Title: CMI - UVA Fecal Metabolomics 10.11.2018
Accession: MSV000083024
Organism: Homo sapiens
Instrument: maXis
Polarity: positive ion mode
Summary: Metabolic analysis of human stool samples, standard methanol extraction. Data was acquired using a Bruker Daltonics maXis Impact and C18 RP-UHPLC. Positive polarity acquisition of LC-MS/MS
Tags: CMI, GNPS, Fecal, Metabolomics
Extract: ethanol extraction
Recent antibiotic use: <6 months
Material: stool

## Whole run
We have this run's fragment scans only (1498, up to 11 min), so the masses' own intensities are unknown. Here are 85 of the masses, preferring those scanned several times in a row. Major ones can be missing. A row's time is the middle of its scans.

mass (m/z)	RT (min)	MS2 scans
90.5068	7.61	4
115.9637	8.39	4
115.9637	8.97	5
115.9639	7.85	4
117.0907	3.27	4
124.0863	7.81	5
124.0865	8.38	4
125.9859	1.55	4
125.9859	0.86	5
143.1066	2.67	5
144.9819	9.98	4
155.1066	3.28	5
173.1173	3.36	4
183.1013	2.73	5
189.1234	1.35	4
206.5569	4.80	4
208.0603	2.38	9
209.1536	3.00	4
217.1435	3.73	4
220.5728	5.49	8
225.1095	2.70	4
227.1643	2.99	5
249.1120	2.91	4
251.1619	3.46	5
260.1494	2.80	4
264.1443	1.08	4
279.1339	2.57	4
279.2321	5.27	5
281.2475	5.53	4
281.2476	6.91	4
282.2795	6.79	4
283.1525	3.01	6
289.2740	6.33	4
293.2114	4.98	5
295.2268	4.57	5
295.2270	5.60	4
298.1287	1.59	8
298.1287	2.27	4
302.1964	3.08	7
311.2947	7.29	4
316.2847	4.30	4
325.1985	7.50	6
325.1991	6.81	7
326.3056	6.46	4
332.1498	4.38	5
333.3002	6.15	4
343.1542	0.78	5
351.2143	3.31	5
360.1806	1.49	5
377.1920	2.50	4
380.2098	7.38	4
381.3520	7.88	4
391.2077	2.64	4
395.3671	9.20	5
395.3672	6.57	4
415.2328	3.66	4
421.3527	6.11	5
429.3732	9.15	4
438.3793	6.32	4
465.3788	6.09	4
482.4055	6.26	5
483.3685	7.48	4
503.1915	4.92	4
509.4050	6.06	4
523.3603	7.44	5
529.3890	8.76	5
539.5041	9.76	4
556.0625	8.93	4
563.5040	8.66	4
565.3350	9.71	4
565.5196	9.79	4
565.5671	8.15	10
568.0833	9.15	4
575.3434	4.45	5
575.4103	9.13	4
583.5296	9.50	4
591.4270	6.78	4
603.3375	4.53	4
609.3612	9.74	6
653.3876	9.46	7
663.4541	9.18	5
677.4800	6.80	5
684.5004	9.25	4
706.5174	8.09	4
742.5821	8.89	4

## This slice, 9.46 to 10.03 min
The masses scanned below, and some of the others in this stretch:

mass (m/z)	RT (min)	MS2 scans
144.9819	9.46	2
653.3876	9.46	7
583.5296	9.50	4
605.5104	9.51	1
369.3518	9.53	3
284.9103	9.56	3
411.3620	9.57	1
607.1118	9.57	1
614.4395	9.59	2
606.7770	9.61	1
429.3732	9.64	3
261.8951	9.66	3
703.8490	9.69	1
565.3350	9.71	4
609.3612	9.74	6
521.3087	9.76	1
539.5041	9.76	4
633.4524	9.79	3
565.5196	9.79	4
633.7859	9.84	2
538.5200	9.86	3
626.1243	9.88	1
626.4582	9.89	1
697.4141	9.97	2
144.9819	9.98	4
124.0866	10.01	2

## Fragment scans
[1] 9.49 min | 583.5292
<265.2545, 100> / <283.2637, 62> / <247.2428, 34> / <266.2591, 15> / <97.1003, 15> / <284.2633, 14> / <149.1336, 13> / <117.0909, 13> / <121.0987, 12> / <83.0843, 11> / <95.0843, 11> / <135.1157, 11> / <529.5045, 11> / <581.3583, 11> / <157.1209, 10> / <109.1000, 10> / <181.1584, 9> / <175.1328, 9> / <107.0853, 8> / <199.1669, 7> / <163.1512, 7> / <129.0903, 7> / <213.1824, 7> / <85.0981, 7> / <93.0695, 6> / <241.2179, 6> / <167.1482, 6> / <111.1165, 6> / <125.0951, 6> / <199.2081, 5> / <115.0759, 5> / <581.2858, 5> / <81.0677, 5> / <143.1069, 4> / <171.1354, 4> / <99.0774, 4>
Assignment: Ion formula C36H71O5+; adduct and structure open. This scan alone may not settle the call.

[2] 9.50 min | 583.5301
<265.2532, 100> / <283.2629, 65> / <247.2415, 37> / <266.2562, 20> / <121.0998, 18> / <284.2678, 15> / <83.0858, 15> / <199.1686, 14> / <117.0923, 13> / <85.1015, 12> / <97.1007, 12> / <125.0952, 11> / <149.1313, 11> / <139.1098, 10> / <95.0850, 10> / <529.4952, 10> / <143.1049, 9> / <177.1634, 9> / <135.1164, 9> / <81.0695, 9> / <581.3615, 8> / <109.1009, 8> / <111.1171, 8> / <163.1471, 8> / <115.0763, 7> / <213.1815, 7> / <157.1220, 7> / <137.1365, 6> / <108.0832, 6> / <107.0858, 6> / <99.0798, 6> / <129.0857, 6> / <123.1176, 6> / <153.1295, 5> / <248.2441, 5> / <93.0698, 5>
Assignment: Likely formula C36H70O5 ([M+H]+, ion C36H71O5+). Class: Fatty Acyls.
Candidates for C36H70O5 [M+H]+, with the chance of each:
- 12-(12-hydroxyoctadecanoyloxy)octadecanoic acid, CCCCCCC(O)CCCCCCCCCCC(=O)OC(CCCCCC)CCCCCCCCCCC(=O)O 0.13
- 12-(7-hydroxyoctadecanoyloxy)octadecanoic acid, CCCCCCCCCCCC(O)CCCCCC(=O)OC(CCCCCC)CCCCCCCCCCC(=O)O 0.06
- other 0.81
Peak formulas, by exact mass:
- 529.4952 C36H65O2+
- 283.2629 C18H35O2+
- 247.2415 C18H31+
- 199.1686 C12H23O2+
- 177.1634 C13H21+
- 163.1471 C12H19+
- 157.1220 C9H17O2+
- 149.1313 C11H17+
- 135.1164 C10H15+
- 125.0952 C8H13O+
- 111.1171 C8H15+
- 109.1009 C8H13+
- 107.0858 C8H11+
- 99.0798 C6H11O+
- 97.1007 C7H13+
- 95.0850 C7H11+
- 93.0698 C7H9+
- 85.1015 C6H13+
- 83.0858 C6H11+
- 81.0695 C6H9+

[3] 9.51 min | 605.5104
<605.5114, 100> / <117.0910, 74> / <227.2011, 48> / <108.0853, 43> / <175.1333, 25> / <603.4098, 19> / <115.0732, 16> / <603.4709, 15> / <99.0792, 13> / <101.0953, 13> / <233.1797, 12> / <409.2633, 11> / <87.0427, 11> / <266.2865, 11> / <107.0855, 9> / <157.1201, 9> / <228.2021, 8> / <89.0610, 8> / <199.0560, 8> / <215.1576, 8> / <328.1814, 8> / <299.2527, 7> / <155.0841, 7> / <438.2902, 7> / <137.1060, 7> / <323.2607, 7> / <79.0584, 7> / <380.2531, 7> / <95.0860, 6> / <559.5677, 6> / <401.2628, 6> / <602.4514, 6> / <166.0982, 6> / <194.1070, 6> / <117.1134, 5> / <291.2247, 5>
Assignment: Appears at about the same time as scan 2, and the two masses fit one molecule, C36H70O5, as [M+H]+ there and [M+Na]+ here. So this ion is probably C36H70NaO5+.

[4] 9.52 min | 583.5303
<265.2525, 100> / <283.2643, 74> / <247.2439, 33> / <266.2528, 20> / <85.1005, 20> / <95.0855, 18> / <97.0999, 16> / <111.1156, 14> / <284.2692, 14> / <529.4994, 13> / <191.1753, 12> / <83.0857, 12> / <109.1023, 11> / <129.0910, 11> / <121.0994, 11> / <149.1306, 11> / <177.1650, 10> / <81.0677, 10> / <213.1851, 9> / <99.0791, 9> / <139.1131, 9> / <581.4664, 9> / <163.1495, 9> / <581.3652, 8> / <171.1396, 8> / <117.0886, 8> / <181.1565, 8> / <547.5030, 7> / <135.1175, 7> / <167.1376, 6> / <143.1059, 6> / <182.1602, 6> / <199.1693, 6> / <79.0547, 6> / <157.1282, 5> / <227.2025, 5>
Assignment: Ion formula C36H71O5+; adduct and structure open. This scan alone may not settle the call.

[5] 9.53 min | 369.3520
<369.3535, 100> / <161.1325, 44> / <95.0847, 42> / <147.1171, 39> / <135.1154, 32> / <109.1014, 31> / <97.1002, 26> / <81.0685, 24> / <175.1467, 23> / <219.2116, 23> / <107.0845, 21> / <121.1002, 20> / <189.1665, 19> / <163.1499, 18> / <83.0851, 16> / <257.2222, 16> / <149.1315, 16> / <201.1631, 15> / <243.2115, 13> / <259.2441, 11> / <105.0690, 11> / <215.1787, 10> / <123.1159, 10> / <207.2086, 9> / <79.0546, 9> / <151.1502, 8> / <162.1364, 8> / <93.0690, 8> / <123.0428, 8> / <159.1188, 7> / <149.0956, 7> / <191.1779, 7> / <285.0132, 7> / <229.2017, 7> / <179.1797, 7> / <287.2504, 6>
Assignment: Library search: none. No confident formula. Low-mass fragments fit 161.1325 C12H17+, 149.0956 C10H13O+, 109.1014 C8H13+, 95.0847 C7H11+, 83.0851 C6H11+, 79.0546 C6H7+.

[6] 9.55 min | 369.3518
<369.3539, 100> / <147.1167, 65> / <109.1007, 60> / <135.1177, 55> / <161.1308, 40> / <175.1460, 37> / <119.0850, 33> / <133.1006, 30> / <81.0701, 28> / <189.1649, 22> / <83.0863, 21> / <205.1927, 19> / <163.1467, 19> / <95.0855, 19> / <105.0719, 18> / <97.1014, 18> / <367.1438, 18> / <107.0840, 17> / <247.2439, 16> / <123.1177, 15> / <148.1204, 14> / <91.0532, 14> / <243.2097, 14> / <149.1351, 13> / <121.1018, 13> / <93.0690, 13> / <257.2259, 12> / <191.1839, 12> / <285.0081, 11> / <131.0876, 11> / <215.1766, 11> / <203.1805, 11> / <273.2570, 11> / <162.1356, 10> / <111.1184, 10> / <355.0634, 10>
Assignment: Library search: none. No confident formula. Low-mass fragments fit 147.1167 C11H15+, 133.1006 C10H13+, 119.0850 C9H11+, 109.1007 C8H13+, 97.1014 C7H13+, 95.0855 C7H11+, 81.0701 C6H9+.

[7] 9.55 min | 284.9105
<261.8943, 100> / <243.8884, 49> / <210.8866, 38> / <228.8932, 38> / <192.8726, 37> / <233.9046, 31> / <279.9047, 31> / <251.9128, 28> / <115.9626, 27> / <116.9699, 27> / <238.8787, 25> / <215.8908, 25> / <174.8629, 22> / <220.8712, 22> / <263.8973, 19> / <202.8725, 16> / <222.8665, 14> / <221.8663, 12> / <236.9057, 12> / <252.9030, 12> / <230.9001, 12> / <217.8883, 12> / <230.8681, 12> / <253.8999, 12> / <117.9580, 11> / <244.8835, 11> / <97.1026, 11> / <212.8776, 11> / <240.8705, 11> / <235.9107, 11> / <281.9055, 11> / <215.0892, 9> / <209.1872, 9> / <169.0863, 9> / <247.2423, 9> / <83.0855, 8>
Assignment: Reads as inorganic or metal-containing ion.

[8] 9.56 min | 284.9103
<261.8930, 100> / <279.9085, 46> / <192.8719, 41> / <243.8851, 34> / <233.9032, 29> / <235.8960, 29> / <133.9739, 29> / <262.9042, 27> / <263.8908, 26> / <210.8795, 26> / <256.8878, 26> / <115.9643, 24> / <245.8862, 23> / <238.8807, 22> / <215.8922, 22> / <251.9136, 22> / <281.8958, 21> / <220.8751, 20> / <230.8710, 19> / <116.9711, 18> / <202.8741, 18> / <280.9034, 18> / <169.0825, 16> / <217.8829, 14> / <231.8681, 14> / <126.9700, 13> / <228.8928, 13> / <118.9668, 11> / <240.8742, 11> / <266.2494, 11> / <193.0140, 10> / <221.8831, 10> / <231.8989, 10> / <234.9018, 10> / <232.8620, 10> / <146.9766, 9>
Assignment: Reads as inorganic or metal-containing ion.

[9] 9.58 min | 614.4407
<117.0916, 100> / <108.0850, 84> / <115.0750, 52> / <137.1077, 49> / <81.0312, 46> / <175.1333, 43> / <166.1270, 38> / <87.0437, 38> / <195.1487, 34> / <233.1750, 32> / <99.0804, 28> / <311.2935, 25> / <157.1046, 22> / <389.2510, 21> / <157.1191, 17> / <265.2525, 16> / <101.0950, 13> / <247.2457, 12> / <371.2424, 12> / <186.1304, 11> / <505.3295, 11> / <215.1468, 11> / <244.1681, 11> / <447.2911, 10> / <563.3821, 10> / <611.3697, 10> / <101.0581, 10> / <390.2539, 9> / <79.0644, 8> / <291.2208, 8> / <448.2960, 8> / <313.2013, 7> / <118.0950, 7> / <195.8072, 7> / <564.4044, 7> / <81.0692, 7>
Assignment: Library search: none. No confident formula. Low-mass fragments fit 115.0750 C6H11O2+, 99.0804 C6H11O+, 87.0437 C4H7O2+, 81.0692 C6H9+.

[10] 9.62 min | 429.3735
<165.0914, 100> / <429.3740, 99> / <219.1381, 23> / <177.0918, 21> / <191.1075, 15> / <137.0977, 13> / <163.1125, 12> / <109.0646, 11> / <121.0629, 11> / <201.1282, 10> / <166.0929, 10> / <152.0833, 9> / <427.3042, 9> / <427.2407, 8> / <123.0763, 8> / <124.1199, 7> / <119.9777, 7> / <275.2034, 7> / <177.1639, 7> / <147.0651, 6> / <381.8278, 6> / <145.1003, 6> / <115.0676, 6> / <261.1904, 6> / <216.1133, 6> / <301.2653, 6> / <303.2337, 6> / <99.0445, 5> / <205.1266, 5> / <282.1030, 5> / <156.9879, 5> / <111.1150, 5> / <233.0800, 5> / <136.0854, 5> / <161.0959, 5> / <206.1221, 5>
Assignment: Tentative composition C29H49O2+.
Peak formulas, by exact mass:
- 429.3740 precursor
- 219.1381 C14H19O2+
- 177.1639 C13H21+
- 165.0914 C10H13O2+
- 161.0959 C11H13O+
- 145.1003 C11H13+
- 109.0646 C7H9O+
- 99.0445 C5H7O2+

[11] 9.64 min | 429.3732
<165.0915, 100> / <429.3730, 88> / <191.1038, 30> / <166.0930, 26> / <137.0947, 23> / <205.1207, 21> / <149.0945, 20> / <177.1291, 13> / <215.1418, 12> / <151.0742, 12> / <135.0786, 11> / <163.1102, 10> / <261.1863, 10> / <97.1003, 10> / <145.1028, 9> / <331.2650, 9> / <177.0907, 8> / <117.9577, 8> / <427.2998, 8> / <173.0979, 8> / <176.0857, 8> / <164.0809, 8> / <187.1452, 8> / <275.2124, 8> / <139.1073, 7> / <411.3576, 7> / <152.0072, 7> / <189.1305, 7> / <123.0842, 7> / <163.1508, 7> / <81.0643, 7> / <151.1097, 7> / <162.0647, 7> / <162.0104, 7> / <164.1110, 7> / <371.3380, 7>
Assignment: Ion formula C29H49O2+; adduct and structure open.

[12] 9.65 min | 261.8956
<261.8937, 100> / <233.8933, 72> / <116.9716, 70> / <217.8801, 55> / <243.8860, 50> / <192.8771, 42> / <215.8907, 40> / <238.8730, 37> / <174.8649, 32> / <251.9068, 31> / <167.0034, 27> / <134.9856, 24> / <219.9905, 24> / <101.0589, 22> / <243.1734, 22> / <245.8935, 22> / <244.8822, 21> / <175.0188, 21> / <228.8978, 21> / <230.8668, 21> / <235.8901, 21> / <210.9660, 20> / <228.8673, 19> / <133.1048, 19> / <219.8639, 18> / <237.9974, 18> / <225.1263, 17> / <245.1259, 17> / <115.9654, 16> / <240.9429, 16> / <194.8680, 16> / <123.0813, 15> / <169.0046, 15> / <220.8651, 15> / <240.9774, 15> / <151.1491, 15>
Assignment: Reads as inorganic or metal-containing ion.

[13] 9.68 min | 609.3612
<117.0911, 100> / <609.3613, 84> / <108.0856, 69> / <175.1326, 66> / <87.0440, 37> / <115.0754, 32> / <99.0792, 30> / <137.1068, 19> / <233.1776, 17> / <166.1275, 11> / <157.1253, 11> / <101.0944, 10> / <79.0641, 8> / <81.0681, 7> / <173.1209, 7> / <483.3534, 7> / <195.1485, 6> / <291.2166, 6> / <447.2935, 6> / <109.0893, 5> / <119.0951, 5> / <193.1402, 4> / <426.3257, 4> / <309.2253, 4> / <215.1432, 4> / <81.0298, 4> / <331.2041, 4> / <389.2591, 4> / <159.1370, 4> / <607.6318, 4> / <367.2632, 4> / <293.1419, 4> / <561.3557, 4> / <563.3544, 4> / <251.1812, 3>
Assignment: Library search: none. No confident formula. Low-mass fragments fit 137.1068 C8H13N2+, 117.0911 C6H13O2+, 115.0754 C6H11O2+, 87.0440 C4H7O2+.

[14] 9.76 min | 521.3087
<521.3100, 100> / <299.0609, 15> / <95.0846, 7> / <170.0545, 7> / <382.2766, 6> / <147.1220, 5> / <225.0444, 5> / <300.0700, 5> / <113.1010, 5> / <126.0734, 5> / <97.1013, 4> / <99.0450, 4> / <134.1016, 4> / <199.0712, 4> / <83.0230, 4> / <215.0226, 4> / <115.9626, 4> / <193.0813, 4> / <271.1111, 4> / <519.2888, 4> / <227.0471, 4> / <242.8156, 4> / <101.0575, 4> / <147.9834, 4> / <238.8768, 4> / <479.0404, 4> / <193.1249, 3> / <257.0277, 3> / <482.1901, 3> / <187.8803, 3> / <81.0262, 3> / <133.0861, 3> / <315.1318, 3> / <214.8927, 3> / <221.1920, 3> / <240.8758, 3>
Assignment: Reads as siloxane background ion. This scan alone may not settle the call.

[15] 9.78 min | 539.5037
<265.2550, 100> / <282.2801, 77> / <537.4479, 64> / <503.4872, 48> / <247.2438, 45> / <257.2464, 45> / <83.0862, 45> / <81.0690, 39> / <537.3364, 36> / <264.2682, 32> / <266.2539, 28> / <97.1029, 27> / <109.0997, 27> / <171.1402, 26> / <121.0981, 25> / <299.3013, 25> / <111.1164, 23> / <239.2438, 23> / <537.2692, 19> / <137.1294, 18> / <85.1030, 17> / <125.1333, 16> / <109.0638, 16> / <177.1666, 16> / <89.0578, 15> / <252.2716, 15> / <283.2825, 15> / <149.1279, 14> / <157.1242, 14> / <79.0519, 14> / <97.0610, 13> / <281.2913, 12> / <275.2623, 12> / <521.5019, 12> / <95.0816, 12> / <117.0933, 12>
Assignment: Ion formula C34H67O4+; adduct and structure open. This scan alone may not settle the call. Some main peaks are unassigned, so the spectrum may be mixed.

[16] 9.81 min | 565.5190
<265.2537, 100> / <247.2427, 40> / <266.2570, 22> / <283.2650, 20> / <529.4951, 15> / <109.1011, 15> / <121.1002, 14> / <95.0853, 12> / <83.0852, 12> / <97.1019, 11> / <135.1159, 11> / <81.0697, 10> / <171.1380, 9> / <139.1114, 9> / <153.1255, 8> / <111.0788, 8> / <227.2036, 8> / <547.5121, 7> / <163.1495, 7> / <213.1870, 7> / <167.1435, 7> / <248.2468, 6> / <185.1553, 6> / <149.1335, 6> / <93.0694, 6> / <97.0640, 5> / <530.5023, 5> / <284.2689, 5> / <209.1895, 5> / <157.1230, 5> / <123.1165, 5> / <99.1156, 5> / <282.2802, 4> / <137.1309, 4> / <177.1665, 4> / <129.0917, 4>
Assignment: Ion formula C36H69O4+; adduct and structure open. This scan alone may not settle the call.

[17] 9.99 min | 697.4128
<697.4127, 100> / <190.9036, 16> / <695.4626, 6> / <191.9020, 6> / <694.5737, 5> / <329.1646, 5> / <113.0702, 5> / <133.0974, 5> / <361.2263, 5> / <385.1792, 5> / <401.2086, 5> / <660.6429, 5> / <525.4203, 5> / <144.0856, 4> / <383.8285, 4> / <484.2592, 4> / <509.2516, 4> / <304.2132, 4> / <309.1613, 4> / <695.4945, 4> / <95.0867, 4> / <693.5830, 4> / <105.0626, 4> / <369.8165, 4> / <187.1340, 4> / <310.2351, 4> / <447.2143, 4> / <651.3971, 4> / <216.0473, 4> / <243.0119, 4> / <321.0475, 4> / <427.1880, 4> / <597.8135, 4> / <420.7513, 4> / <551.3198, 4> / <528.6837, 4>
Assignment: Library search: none. No confident formula. Low-mass fragments fit 133.0974 C5H13N2O2+, 113.0702 C5H9N2O+.

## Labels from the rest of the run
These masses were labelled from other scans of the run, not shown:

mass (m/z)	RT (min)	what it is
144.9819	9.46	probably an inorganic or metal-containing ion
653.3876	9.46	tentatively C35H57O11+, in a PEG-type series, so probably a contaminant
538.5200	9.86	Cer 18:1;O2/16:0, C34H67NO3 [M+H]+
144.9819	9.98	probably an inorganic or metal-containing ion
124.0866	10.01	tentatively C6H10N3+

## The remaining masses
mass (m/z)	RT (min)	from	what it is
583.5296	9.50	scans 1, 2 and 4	probably C36H70O5 [M+H]+
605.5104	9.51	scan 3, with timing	probably [M+Na]+ of the molecule that gives 583.5296 (C36H70O5)
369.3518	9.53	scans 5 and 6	unlabelled
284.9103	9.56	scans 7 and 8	probably an inorganic or metal-containing ion
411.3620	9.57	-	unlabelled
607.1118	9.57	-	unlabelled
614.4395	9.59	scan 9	unlabelled
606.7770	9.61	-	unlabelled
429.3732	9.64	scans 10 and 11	tentatively C29H49O2+
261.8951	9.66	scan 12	probably an inorganic or metal-containing ion
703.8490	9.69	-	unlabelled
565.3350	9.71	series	likely an ethoxylated polymer, one of a series 44.026 Da apart in neutral mass
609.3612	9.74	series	likely an ethoxylated polymer, one of a series 44.026 Da apart in neutral mass
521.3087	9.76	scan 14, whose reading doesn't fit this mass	likely an ethoxylated polymer, one of a series 44.026 Da apart in neutral mass
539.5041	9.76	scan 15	probably C34H67O4+ (the spectrum may be mixed)
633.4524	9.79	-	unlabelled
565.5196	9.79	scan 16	probably C36H69O4+
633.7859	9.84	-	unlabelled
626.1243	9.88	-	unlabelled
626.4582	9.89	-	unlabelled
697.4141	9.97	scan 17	unlabelled

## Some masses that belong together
- At 9.50 min, 2 masses probably come from one molecule, C36H70O5: 583.5296 [M+H]+ and 605.5104 [M+Na]+.